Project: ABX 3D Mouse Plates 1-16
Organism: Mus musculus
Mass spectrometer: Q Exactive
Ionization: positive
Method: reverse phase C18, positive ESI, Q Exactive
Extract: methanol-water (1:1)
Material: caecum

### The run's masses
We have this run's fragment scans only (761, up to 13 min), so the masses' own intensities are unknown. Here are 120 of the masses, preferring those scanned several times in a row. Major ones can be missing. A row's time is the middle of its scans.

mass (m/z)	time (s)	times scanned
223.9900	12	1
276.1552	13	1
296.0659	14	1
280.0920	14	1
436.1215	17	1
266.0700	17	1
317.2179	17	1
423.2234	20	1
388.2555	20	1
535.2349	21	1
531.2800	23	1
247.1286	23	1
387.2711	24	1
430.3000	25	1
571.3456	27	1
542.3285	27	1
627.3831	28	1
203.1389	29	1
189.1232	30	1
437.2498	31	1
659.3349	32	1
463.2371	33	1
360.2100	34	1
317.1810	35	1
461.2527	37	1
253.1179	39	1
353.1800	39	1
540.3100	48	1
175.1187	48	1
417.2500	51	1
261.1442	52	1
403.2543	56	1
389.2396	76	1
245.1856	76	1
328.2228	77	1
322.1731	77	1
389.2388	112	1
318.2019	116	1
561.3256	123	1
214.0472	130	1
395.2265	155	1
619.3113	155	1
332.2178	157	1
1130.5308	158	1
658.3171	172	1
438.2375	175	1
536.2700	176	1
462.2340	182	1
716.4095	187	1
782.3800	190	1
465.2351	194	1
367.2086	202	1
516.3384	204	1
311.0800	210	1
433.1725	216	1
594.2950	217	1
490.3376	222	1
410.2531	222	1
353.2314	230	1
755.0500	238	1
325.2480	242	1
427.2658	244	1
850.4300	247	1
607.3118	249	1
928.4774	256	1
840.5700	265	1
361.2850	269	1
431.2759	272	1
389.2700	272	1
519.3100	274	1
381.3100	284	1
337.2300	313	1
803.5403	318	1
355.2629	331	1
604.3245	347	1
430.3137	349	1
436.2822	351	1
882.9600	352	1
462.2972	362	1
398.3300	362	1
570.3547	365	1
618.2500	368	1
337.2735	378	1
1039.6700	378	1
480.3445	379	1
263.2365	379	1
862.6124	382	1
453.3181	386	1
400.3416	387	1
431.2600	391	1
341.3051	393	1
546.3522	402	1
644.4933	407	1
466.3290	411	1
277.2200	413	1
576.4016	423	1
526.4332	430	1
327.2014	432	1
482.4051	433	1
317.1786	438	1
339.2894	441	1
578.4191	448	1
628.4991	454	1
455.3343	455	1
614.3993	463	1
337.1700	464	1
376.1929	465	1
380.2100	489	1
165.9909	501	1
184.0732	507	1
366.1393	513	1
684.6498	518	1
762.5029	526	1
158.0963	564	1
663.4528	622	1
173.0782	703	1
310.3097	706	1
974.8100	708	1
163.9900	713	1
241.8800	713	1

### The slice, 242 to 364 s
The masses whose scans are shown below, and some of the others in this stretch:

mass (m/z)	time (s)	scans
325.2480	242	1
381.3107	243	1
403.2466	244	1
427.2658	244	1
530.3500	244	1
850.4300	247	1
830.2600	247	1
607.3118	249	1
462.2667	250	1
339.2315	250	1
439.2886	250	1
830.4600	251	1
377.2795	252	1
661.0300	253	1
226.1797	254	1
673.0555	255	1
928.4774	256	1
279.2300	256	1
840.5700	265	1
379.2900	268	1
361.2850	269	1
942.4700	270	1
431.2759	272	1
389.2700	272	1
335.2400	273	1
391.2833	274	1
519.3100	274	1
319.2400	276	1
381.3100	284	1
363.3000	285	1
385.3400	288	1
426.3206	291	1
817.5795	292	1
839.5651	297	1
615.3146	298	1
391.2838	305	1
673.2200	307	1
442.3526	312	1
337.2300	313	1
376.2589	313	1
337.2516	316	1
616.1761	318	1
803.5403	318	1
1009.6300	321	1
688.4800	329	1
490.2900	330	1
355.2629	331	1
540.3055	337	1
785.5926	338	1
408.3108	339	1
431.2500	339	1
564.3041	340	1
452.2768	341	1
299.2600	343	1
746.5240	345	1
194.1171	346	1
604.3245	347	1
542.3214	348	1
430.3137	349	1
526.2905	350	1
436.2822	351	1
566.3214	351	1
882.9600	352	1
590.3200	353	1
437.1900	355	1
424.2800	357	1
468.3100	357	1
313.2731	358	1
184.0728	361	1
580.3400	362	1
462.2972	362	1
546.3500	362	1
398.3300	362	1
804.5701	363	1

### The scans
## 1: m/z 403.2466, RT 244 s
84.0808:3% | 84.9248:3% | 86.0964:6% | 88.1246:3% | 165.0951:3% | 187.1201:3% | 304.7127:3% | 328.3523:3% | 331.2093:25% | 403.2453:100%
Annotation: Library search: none. Formula: undetermined. By mass alone: 86.0964 C5H12N+, 84.0808 C5H10N+. Possible markers: 86.0964 (leucine or isoleucine immonium).

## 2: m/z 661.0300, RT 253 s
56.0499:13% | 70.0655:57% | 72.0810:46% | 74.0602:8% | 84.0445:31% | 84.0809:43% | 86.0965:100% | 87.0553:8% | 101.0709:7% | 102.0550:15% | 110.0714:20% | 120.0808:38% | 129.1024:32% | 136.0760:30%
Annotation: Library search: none. Formula: undetermined. By mass alone: 136.0760 C8H10NO+, 129.1024 C6H13N2O+, 120.0808 C8H10N+, 110.0714 C5H8N3+, 102.0550 C4H8NO2+, 101.0709 C4H9N2O+, 87.0553 C3H7N2O+, 86.0965 C5H12N+, 84.0809 C5H10N+, 84.0445 C4H6NO+, 74.0602 C3H8NO+, 72.0810 C4H10N+, 70.0655 C4H8N+, 56.0499 C3H6N+. Possible markers: 136.0760 (tyrosine immonium), 120.0808 (phenylalanine immonium), 110.0714 (histidine immonium).

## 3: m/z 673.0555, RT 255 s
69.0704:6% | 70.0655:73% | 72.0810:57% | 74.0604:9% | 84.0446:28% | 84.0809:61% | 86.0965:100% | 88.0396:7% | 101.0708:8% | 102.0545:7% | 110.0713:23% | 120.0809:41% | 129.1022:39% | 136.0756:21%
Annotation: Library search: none. Formula: undetermined. By mass alone: 136.0756 C8H10NO+, 129.1022 C6H13N2O+, 120.0809 C8H10N+, 110.0713 C5H8N3+, 102.0545 C4H8NO2+, 101.0708 C4H9N2O+, 88.0396 C3H6NO2+, 86.0965 C5H12N+, 84.0809 C5H10N+, 84.0446 C4H6NO+, 74.0604 C3H8NO+, 72.0810 C4H10N+, 70.0655 C4H8N+, 69.0704 C5H9+. Possible markers: 136.0756 (tyrosine immonium), 120.0809 (phenylalanine immonium), 110.0713 (histidine immonium).

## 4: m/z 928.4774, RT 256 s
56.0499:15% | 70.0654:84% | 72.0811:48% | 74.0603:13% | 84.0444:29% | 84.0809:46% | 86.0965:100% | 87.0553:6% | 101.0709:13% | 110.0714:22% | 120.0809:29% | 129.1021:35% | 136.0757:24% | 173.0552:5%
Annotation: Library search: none. Formula: undetermined. By mass alone: 173.0552 C6H9N2O4+, 136.0757 C8H10NO+, 129.1021 C6H13N2O+, 120.0809 C8H10N+, 110.0714 C5H8N3+, 101.0709 C4H9N2O+, 87.0553 C3H7N2O+, 86.0965 C5H12N+, 84.0809 C5H10N+, 84.0444 C4H6NO+, 74.0603 C3H8NO+, 72.0811 C4H10N+, 70.0654 C4H8N+, 56.0499 C3H6N+. Possible markers: 136.0757 (tyrosine immonium), 120.0809 (phenylalanine immonium), 110.0714 (histidine immonium).

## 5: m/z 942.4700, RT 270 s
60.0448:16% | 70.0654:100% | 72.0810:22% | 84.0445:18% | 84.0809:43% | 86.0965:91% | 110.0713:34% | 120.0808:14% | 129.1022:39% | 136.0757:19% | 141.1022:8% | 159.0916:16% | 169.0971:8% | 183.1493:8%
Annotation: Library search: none. Formula: undetermined. By mass alone: 169.0971 C8H13N2O2+, 159.0916 C10H11N2+, 141.1022 C7H13N2O+, 136.0757 C8H10NO+, 129.1022 C6H13N2O+, 120.0808 C8H10N+, 110.0713 C5H8N3+, 86.0965 C5H12N+, 84.0809 C5H10N+, 84.0445 C4H6NO+, 72.0810 C4H10N+, 70.0654 C4H8N+, 60.0448 C2H6NO+. Possible markers: 159.0916 (tryptophan immonium), 136.0757 (tyrosine immonium), 110.0713 (histidine immonium).

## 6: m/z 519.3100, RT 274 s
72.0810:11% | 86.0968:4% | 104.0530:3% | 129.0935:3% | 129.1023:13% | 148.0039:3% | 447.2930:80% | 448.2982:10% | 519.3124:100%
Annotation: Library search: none. Formula: undetermined. By mass alone: 129.1023 C6H13N2O+, 72.0810 C4H10N+.

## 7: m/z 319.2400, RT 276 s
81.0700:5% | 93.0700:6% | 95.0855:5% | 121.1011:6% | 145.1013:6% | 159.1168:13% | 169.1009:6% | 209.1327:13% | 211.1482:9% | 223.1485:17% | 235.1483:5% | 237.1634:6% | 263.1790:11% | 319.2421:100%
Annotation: Tentative composition C24H31+.
Fragment ions:
81.0700 = C6H9+
93.0700 = C7H9+
95.0855 = C7H11+
121.1011 = C9H13+
145.1013 = C11H13+
159.1168 = C12H15+
169.1009 = C13H13+
209.1327 = C16H17+
211.1482 = C16H19+
223.1485 = C17H19+ (C7H12 lost)
235.1483 = C18H19+ (C6H12 lost)
237.1634 = C18H21+ (C6H10 lost)
263.1790 = C20H23+ (C4H8 lost)
319.2421 = C24H31+ (precursor)

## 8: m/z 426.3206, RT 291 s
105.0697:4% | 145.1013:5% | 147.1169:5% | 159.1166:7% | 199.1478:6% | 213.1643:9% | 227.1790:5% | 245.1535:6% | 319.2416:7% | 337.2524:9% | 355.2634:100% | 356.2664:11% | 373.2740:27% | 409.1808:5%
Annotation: [M+NH4]+ of cholic acid (C24H40O5); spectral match. CC(CCC(=O)O)C1CCC2C3C(O)CC4CC(O)CCC4(C)C3CC(O)C12C. Compound class: Lipids and lipid-like molecules > Steroids and steroid derivatives.
Fragment ions:
105.0697 = C8H9+
145.1013 = C11H13+
147.1169 = C11H15+
159.1166 = C12H15+
199.1478 = C15H19+
213.1643 = C16H21+
227.1790 = C17H23+
337.2524 = C24H33O+
355.2634 = C24H35O2+
373.2740 = C24H37O3+ (2 H2O + NH3 lost)

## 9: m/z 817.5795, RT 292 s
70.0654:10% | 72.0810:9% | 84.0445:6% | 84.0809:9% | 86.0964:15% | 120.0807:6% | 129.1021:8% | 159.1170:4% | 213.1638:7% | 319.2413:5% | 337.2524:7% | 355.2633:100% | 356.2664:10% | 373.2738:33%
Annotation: Appears at about the same time as scan 8, and together they fit one molecule, C24H40O5, as [M+NH4]+ there and [2M+H]+ here. Going by this scan only: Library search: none. Formula: undetermined. By mass alone: 129.1021 C6H13N2O+, 120.0807 C8H10N+, 86.0964 C5H12N+, 84.0809 C5H10N+, 84.0445 C4H6NO+, 72.0810 C4H10N+, 70.0654 C4H8N+. Possible markers: 86.0964 (leucine or isoleucine immonium).

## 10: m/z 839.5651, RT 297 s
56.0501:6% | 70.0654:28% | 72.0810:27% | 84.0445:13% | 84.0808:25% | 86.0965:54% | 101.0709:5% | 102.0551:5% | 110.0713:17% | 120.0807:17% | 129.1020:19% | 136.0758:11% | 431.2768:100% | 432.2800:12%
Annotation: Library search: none. Formula: undetermined. By mass alone: 136.0758 C8H10NO+, 129.1020 C6H13N2O+, 120.0807 C8H10N+, 110.0713 C5H8N3+, 102.0551 C4H8NO2+, 101.0709 C4H9N2O+, 86.0965 C5H12N+, 84.0808 C5H10N+, 84.0445 C4H6NO+, 72.0810 C4H10N+, 70.0654 C4H8N+, 56.0501 C3H6N+. Possible markers: 120.0807 (phenylalanine immonium), 110.0713 (histidine immonium), 86.0965 (leucine or isoleucine immonium).

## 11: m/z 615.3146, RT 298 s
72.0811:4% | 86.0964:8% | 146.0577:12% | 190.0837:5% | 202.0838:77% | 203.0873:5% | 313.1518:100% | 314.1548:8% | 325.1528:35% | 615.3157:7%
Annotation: Likely Urobilinogen, CCC1=C(C)C(Cc2[nH]c(Cc3[nH]c(CC4NC(=O)C(C)=C4CC)c(C)c3CCC(=O)O)c(CCC(=O)O)c2C)NC1=O (C33H44N4O6, [M+Na]+). Class: Tetrapyrroles and derivatives.
Fragment ions:
72.0811 = C4H10N+
86.0964 = C5H12N+
146.0577 = C7H9NNaO+
190.0837 = C9H13NNaO2+
202.0838 = C10H13NNaO2+
325.1528 = C17H22N2NaO3+
615.3157 = C33H44N4NaO6+ (precursor)
Chance of each structure for C33H44N4O6 [M+Na]+:
Urobilinogen, CCC1=C(C)C(Cc2[nH]c(Cc3[nH]c(CC4NC(=O)C(C)=C4CC)c(C)c3CCC(=O)O)c(CCC(=O)O)c2C)NC1=O 0.73
CCC1=C(C)C(Cc2[nH]c(Cc3[nH]c(CC4NC(=O)C(CC)=C4C)c(C)c3CCC(=O)O)c(CCC(=O)O)c2C)NC1=O 0.08
other 0.19

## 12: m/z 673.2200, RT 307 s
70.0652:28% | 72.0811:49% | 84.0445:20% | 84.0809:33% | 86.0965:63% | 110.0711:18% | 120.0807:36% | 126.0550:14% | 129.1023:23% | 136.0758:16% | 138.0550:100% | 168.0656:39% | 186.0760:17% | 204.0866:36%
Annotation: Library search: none. Formula candidates: C27H37N4O16+ 0.12. By mass alone: 168.0656 C8H10NO3+, 138.0550 C7H8NO2+, 136.0758 C8H10NO+, 129.1023 C6H13N2O+, 126.0550 C6H8NO2+, 120.0807 C8H10N+, 110.0711 C5H8N3+, 86.0965 C5H12N+, 84.0809 C5H10N+, 84.0445 C4H6NO+, 72.0811 C4H10N+, 70.0652 C4H8N+. Possible markers: 136.0758 (tyrosine immonium), 120.0807 (phenylalanine immonium), 110.0711 (histidine immonium).

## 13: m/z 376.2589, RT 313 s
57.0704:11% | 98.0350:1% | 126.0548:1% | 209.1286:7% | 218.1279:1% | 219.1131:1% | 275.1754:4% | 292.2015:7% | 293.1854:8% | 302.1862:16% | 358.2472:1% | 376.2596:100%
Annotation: Likely CC(C)(C)C(=O)Nc1cc(NC(=O)C(C)(C)C)cc(NC(=O)C(C)(C)C)c1 (C21H33N3O3, [M+H]+). Class: Benzene and substituted derivatives.
Fragment ions:
57.0704 = C4H9+ (piece *C(C)(C)C)
98.0350 = C3H4N3O+
126.0548 = C6H8NO2+
209.1286 = C11H17N2O2+
218.1279 = C12H16N3O+
219.1131 = C12H15N2O2+
275.1754 = C16H23N2O2+ (piece *c1cc(NC(=O)C(C)(C)C)cc(NC(=O)C(C)(C)C)c1)
292.2015 = C16H26N3O2+ (piece *Nc1cc(NC(=O)C(C)(C)C)cc(NC(=O)C(C)(C)C)c1)
293.1854 = C16H25N2O3+ (C5H9N lost)
302.1862 = C17H24N3O2+ (C4H10O lost)
376.2596 = C21H34N3O3+ (precursor)
Chance of each structure for C21H33N3O3 [M+H]+:
CC(C)(C)C(=O)Nc1cc(NC(=O)C(C)(C)C)cc(NC(=O)C(C)(C)C)c1 0.74
other 0.26

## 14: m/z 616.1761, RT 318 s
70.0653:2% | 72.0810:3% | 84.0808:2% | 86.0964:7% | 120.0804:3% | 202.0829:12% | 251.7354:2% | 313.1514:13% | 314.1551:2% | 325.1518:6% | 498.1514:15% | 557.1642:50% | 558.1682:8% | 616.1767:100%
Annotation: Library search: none. Formula: undetermined. By mass alone: 120.0804 C8H10N+, 86.0964 C5H12N+, 72.0810 C4H10N+.

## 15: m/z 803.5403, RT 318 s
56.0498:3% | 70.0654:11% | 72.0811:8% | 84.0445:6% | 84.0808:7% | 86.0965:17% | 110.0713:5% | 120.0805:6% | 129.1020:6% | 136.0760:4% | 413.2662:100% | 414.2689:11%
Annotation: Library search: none. Formula: undetermined. By mass alone: 129.1020 C6H13N2O+, 120.0805 C8H10N+, 110.0713 C5H8N3+, 86.0965 C5H12N+, 84.0808 C5H10N+, 84.0445 C4H6NO+, 72.0811 C4H10N+, 70.0654 C4H8N+. Possible markers: 86.0965 (leucine or isoleucine immonium).

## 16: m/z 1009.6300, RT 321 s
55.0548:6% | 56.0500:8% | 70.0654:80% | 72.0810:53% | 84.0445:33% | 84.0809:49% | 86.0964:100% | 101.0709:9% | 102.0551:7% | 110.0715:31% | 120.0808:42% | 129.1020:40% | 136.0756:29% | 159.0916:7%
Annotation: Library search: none. Formula: undetermined. By mass alone: 159.0916 C10H11N2+, 136.0756 C8H10NO+, 129.1020 C6H13N2O+, 120.0808 C8H10N+, 110.0715 C5H8N3+, 102.0551 C4H8NO2+, 101.0709 C4H9N2O+, 86.0964 C5H12N+, 84.0809 C5H10N+, 84.0445 C4H6NO+, 72.0810 C4H10N+, 70.0654 C4H8N+, 56.0500 C3H6N+, 55.0548 C4H7+. Possible markers: 136.0756 (tyrosine immonium), 120.0808 (phenylalanine immonium), 110.0715 (histidine immonium).

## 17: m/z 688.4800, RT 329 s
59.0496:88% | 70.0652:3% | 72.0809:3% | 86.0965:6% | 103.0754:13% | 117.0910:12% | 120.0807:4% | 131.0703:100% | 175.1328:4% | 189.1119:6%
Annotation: Tentative composition C33H70NO13+. A better scan would help confirm this.
Fragment ions:
59.0496 = C3H7O+
103.0754 = C5H11O2+
117.0910 = C6H13O2+
131.0703 = C6H11O3+
189.1119 = C9H17O4+

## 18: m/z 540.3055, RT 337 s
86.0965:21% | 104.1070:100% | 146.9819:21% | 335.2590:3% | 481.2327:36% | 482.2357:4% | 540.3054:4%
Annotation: Likely formula C26H48NO7P ([M+Na]+, ion C26H48NNaO7P+). Class: Glycerophospholipids.
Fragment ions:
86.0965 = C5H12N+
104.1070 = C5H14NO+
146.9819 = C2H5NaO4P+
481.2327 = C23H39NaO7P+ (C3H9N lost)
540.3054 = C26H48NNaO7P+ (precursor)

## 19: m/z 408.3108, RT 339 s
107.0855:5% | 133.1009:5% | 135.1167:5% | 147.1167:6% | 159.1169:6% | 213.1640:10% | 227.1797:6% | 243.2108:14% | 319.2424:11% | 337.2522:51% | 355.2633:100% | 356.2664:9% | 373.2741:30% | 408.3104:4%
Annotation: [M+NH4]+ of C24H38O4; a weak lead is 7alpha-hydroxy-3-oxo-5beta-cholan-24-oate, CC(CCC(=O)O)C1CCC2C3C(O)CC4CC(=O)CCC4(C)C3CCC12C or something close to it. Class: Steroids and steroid derivatives.
Fragment ions:
107.0855 = C8H11+
133.1009 = C10H13+
135.1167 = C10H15+
147.1167 = C11H15+
159.1169 = C12H15+
213.1640 = C16H21+
243.2108 = C18H27+
319.2424 = C24H31+
337.2522 = C24H33O+
355.2633 = C24H35O2+ (2 H2O + NH3 lost)
373.2741 = C24H37O3+ (H2O + NH3 lost)
408.3104 = C24H42NO4+ (precursor)

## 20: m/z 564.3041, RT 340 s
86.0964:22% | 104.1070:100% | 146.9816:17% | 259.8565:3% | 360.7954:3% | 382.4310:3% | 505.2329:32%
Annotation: Tentatively the lipid LPC 20:5 (C28H48NO7P, [M+Na]+).
Fragment ions:
86.0964 = C5H12N+
104.1070 = C5H14NO+
146.9816 = C2H5NaO4P+
505.2329 = C25H39NaO7P+ (C3H9N lost)

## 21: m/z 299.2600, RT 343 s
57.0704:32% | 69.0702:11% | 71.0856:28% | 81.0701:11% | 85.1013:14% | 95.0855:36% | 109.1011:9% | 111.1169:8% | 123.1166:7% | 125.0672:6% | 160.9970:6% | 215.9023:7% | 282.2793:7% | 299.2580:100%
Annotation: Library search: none. Formula: undetermined. By mass alone: 111.1169 C8H15+, 95.0855 C7H11+, 85.1013 C6H13+, 81.0701 C6H9+, 71.0856 C5H11+, 69.0702 C5H9+, 57.0704 C4H9+.

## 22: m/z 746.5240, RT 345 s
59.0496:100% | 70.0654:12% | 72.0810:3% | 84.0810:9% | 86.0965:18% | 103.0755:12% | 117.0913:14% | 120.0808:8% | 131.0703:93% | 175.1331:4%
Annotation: Tentative composition C36H76NO14+.
Fragment ions:
59.0496 = C3H7O+
103.0755 = C5H11O2+
117.0913 = C6H13O2+
131.0703 = C6H11O3+

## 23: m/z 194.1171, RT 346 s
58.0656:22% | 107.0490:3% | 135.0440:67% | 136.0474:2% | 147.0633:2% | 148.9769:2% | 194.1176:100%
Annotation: Tentatively (4-carboxyphenyl)methyl-trimethylazanium, C[N+](C)(C)Cc1ccc(C(=O)O)cc1 (C11H16NO2, [M]+).
Fragment ions:
58.0656 = C3H8N+
107.0490 = C7H7O+ (C4H9NO lost)
135.0440 = C8H7O2+ (C3H9N lost)
194.1176 = C11H16NO2+ (precursor)
Chance of each structure for C11H16NO2 [M]+:
(4-carboxyphenyl)methyl-trimethylazanium, C[N+](C)(C)Cc1ccc(C(=O)O)cc1 0.57
(3-carboxyphenyl)methyl-trimethylazanium, C[N+](C)(C)Cc1cccc(C(=O)O)c1 0.06
other 0.37

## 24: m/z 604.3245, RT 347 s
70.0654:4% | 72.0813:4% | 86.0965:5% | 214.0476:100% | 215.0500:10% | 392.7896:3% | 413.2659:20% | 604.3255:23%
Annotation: Likely formula C34H47NO7 ([M+Na]+, ion C34H47NNaO7+).
Fragment ions:
70.0654 = C4H8N+
86.0965 = C5H12N+
214.0476 = C10H9NNaO3+
413.2659 = C24H38NaO4+
604.3255 = C34H47NNaO7+ (precursor)
Chance of each structure for C34H47NO7 [M+Na]+:
CC(CCC(=O)O)C1CCC2C3C(O)CC4CC(OC(=O)CC5C(=O)Nc6ccccc65)CCC4(C)C3CC(O)C12C (in silico) 0.17
other 0.83

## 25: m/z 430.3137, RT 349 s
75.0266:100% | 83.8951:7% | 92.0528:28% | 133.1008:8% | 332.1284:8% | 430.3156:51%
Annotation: Likely formula C27H47NO3S ([M+H-2H2O]+, ion C27H44NOS+). A better scan would help confirm this.
Fragment ions:
75.0266 = C3H7S+
92.0528 = C3H10NS+
133.1008 = C10H13+
430.3156 = C27H44NOS+ (precursor)
Chance of each structure for C27H47NO3S [M+H-2H2O]+:
CSCCNC(=O)CCC(C)C1CCC2C3C(O)CC4CC(O)CCC4(C)C3CCC12C 0.17
CSCCNC(=O)CCC(C)C1CCC2C3CC(O)C4CC(O)CCC4(C)C3CCC12C (in silico) 0.08
CSCCNC(=O)CCC(C)C1CCC2C3CCC4CC(O)CCC4(C)C3CC(O)C12C 0.03
other 0.72

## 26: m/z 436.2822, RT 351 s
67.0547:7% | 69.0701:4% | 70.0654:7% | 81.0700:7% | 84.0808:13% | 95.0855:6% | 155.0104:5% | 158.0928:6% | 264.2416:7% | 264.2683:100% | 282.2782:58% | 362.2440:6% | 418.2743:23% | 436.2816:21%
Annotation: Tentatively the lipid LPE O-16:2 (C21H42NO6P, [M+H]+).
Fragment ions:
67.0547 = C5H7+
69.0701 = C5H9+
70.0654 = C4H8N+
81.0700 = C6H9+
84.0808 = C5H10N+
95.0855 = C7H11+
155.0104 = C3H8O5P+
264.2683 = C18H34N+
282.2782 = C18H36NO+
362.2440 = C18H37NO4P+ (C3H6O2 lost)
436.2816 = C21H43NO6P+ (precursor)

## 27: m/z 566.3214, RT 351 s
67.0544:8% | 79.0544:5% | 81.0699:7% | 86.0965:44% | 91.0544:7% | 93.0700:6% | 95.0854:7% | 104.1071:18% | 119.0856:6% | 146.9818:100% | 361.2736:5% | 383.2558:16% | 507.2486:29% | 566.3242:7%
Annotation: Likely formula C28H50NO7P ([M+Na]+, ion C28H50NNaO7P+). Class: Glycerophospholipids.
Fragment ions:
67.0544 = C5H7+
79.0544 = C6H7+
81.0699 = C6H9+
86.0965 = C5H12N+
91.0544 = C7H7+
93.0700 = C7H9+
95.0854 = C7H11+
104.1071 = C5H14NO+
119.0856 = C9H11+
146.9818 = C2H5NaO4P+
361.2736 = C23H37O3+
507.2486 = C25H41NaO7P+ (C3H9N lost)
566.3242 = C28H50NNaO7P+ (precursor)

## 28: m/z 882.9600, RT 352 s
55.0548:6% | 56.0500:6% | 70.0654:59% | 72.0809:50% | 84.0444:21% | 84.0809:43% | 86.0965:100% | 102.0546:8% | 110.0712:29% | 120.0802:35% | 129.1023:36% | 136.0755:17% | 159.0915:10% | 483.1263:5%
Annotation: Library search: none. Formula: undetermined. By mass alone: 159.0915 C10H11N2+, 136.0755 C8H10NO+, 129.1023 C6H13N2O+, 120.0802 C8H10N+, 110.0712 C5H8N3+, 102.0546 C4H8NO2+, 86.0965 C5H12N+, 84.0809 C5H10N+, 84.0444 C4H6NO+, 72.0809 C4H10N+, 70.0654 C4H8N+, 56.0500 C3H6N+, 55.0548 C4H7+. Possible markers: 136.0755 (tyrosine immonium), 120.0802 (phenylalanine immonium), 110.0712 (histidine immonium).

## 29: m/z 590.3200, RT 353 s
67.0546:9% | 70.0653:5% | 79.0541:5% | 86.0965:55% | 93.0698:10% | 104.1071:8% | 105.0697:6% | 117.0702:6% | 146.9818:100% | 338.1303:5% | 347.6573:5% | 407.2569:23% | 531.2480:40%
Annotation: Tentatively the lipid LPC 22:6 (C30H50NO7P, [M+Na]+).
Fragment ions:
67.0546 = C5H7+
70.0653 = C4H8N+
79.0541 = C6H7+
86.0965 = C5H12N+
93.0698 = C7H9+
104.1071 = C5H14NO+
105.0697 = C8H9+
117.0702 = C9H9+
146.9818 = C2H5NaO4P+
531.2480 = C27H41NaO7P+ (C3H9N lost)

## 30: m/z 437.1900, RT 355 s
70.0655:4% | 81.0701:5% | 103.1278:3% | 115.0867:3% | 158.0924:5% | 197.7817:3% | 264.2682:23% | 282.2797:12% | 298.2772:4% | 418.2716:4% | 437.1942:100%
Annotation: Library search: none. Formula: undetermined. By mass alone: 158.0924 C6H12N3O2+, 115.0867 C5H11N2O+, 81.0701 C6H9+, 70.0655 C4H8N+. Possible markers: 70.0655 (proline immonium).

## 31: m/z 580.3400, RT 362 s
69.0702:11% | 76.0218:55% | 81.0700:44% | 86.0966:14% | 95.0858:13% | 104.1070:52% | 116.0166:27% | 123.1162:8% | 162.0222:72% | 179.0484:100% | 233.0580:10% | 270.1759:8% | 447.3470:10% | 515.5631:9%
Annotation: [M+H]+ of C30H49N3O6S; a weak lead is CC(C)=CCCC(C)=CCCC(C)=CCCC(C)=CCSCC(NC(=O)CCC(N)C(=O)O)C(=O)NCC(=O)O or something close to it.
Fragment ions:
69.0702 = C5H9+
76.0218 = C2H6NS+
81.0700 = C6H9+
86.0966 = C5H12N+
95.0858 = C7H11+
104.1070 = C5H14NO+
116.0166 = C4H6NOS+
123.1162 = C9H15+
162.0222 = C5H8NO3S+
447.3470 = C28H47O4+

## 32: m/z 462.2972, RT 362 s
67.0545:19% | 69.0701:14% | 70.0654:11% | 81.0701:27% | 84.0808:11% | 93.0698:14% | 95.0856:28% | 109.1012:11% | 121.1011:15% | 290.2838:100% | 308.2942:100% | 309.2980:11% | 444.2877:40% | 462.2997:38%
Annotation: Likely the lipid LPE O-18:3 (C23H44NO6P, [M+H]+).
Fragment ions:
67.0545 = C5H7+
69.0701 = C5H9+
70.0654 = C4H8N+
81.0701 = C6H9+
84.0808 = C5H10N+
93.0698 = C7H9+
95.0856 = C7H11+
109.1012 = C8H13+
121.1011 = C9H13+
290.2838 = C20H36N+
308.2942 = C20H38NO+
444.2877 = C23H43NO5P+ (H2O lost)
462.2997 = C23H45NO6P+ (precursor)

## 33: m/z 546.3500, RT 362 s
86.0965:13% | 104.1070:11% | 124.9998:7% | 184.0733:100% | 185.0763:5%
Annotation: Tentative composition C26H54NNaO7P+. Another ion of the same compound would help confirm this.
Fragment ions:
86.0965 = C5H12N+
104.1070 = C5H14NO+

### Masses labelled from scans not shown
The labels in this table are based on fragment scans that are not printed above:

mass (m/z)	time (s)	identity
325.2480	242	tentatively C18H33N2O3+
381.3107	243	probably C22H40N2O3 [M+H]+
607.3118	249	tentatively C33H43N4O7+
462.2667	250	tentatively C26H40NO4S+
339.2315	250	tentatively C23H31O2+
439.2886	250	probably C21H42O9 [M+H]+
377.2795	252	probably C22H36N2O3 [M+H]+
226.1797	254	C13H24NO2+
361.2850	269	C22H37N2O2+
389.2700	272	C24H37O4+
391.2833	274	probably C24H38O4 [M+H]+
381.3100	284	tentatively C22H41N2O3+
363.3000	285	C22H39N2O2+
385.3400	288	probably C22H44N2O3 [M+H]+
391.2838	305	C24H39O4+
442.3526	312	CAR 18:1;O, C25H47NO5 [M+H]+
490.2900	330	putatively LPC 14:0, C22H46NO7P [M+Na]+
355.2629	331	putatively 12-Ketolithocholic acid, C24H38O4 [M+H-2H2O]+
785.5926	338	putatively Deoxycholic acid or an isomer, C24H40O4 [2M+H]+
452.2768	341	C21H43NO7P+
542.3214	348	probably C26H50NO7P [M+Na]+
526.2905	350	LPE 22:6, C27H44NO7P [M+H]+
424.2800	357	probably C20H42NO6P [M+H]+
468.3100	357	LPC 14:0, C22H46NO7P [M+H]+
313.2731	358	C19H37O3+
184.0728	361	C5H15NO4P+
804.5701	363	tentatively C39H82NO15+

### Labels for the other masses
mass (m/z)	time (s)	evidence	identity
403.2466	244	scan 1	unknown
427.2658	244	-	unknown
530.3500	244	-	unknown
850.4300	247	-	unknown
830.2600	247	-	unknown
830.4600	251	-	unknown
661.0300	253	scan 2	unknown
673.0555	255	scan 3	unknown
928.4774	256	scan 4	unknown
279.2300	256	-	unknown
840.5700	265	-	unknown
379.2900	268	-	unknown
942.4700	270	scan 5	unknown
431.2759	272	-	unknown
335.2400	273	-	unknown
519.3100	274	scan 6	unknown
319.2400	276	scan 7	tentatively C24H31+
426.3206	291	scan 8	putatively cholic acid, C24H40O5 [M+NH4]+
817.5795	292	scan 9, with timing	probably [2M+H]+ of the molecule that gives 426.3206 (putatively cholic acid)
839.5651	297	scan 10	unknown
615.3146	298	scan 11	likely Urobilinogen, C33H44N4O6 [M+Na]+
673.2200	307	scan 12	unknown
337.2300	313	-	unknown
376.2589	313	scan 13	likely CC(C)(C)C(=O)Nc1cc(NC(=O)C(C)(C)C)cc(NC(=O)C(C)(C)C)c1, C21H33N3O3 [M+H]+, usually a lab contaminant
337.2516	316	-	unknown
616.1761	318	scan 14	unknown
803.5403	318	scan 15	unknown
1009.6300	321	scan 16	unknown
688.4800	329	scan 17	tentatively C33H70NO13+
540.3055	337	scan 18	probably C26H48NO7P [M+Na]+
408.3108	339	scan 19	tentatively 7alpha-hydroxy-3-oxo-5beta-cholan-24-oate or an isomer, C24H38O4 [M+NH4]+
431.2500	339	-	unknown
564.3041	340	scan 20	tentatively LPC 20:5, C28H48NO7P [M+Na]+
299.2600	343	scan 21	unknown
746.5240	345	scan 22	tentatively C36H76NO14+
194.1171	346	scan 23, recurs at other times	tentatively (4-carboxyphenyl)methyl-trimethylazanium, C11H16NO2 [M]+, usually a lab contaminant (perhaps background, or a peak's tail)
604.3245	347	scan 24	probably C34H47NO7 [M+Na]+
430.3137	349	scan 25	probably C27H47NO3S [M+H-2H2O]+
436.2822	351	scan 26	tentatively LPE O-16:2, C21H42NO6P [M+H]+
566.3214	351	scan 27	probably C28H50NO7P [M+Na]+
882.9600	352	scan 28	unknown
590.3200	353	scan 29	tentatively LPC 22:6, C30H50NO7P [M+Na]+
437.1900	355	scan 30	unknown
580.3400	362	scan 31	tentatively CC(C)=CCCC(C)=CCCC(C)=CCCC(C)=CCSCC(NC(=O)CCC(N)C(=O)O)C(=O)NCC(=O)O or an isomer, C30H49N3O6S [M+H]+
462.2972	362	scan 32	likely LPE O-18:3, C23H44NO6P [M+H]+
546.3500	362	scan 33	tentatively C26H54NNaO7P+
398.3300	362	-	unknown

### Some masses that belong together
- At 291 s, 2 masses probably come from one molecule, putatively cholic acid (C24H40O5): 426.3206 [M+NH4]+ and 817.5795 [2M+H]+.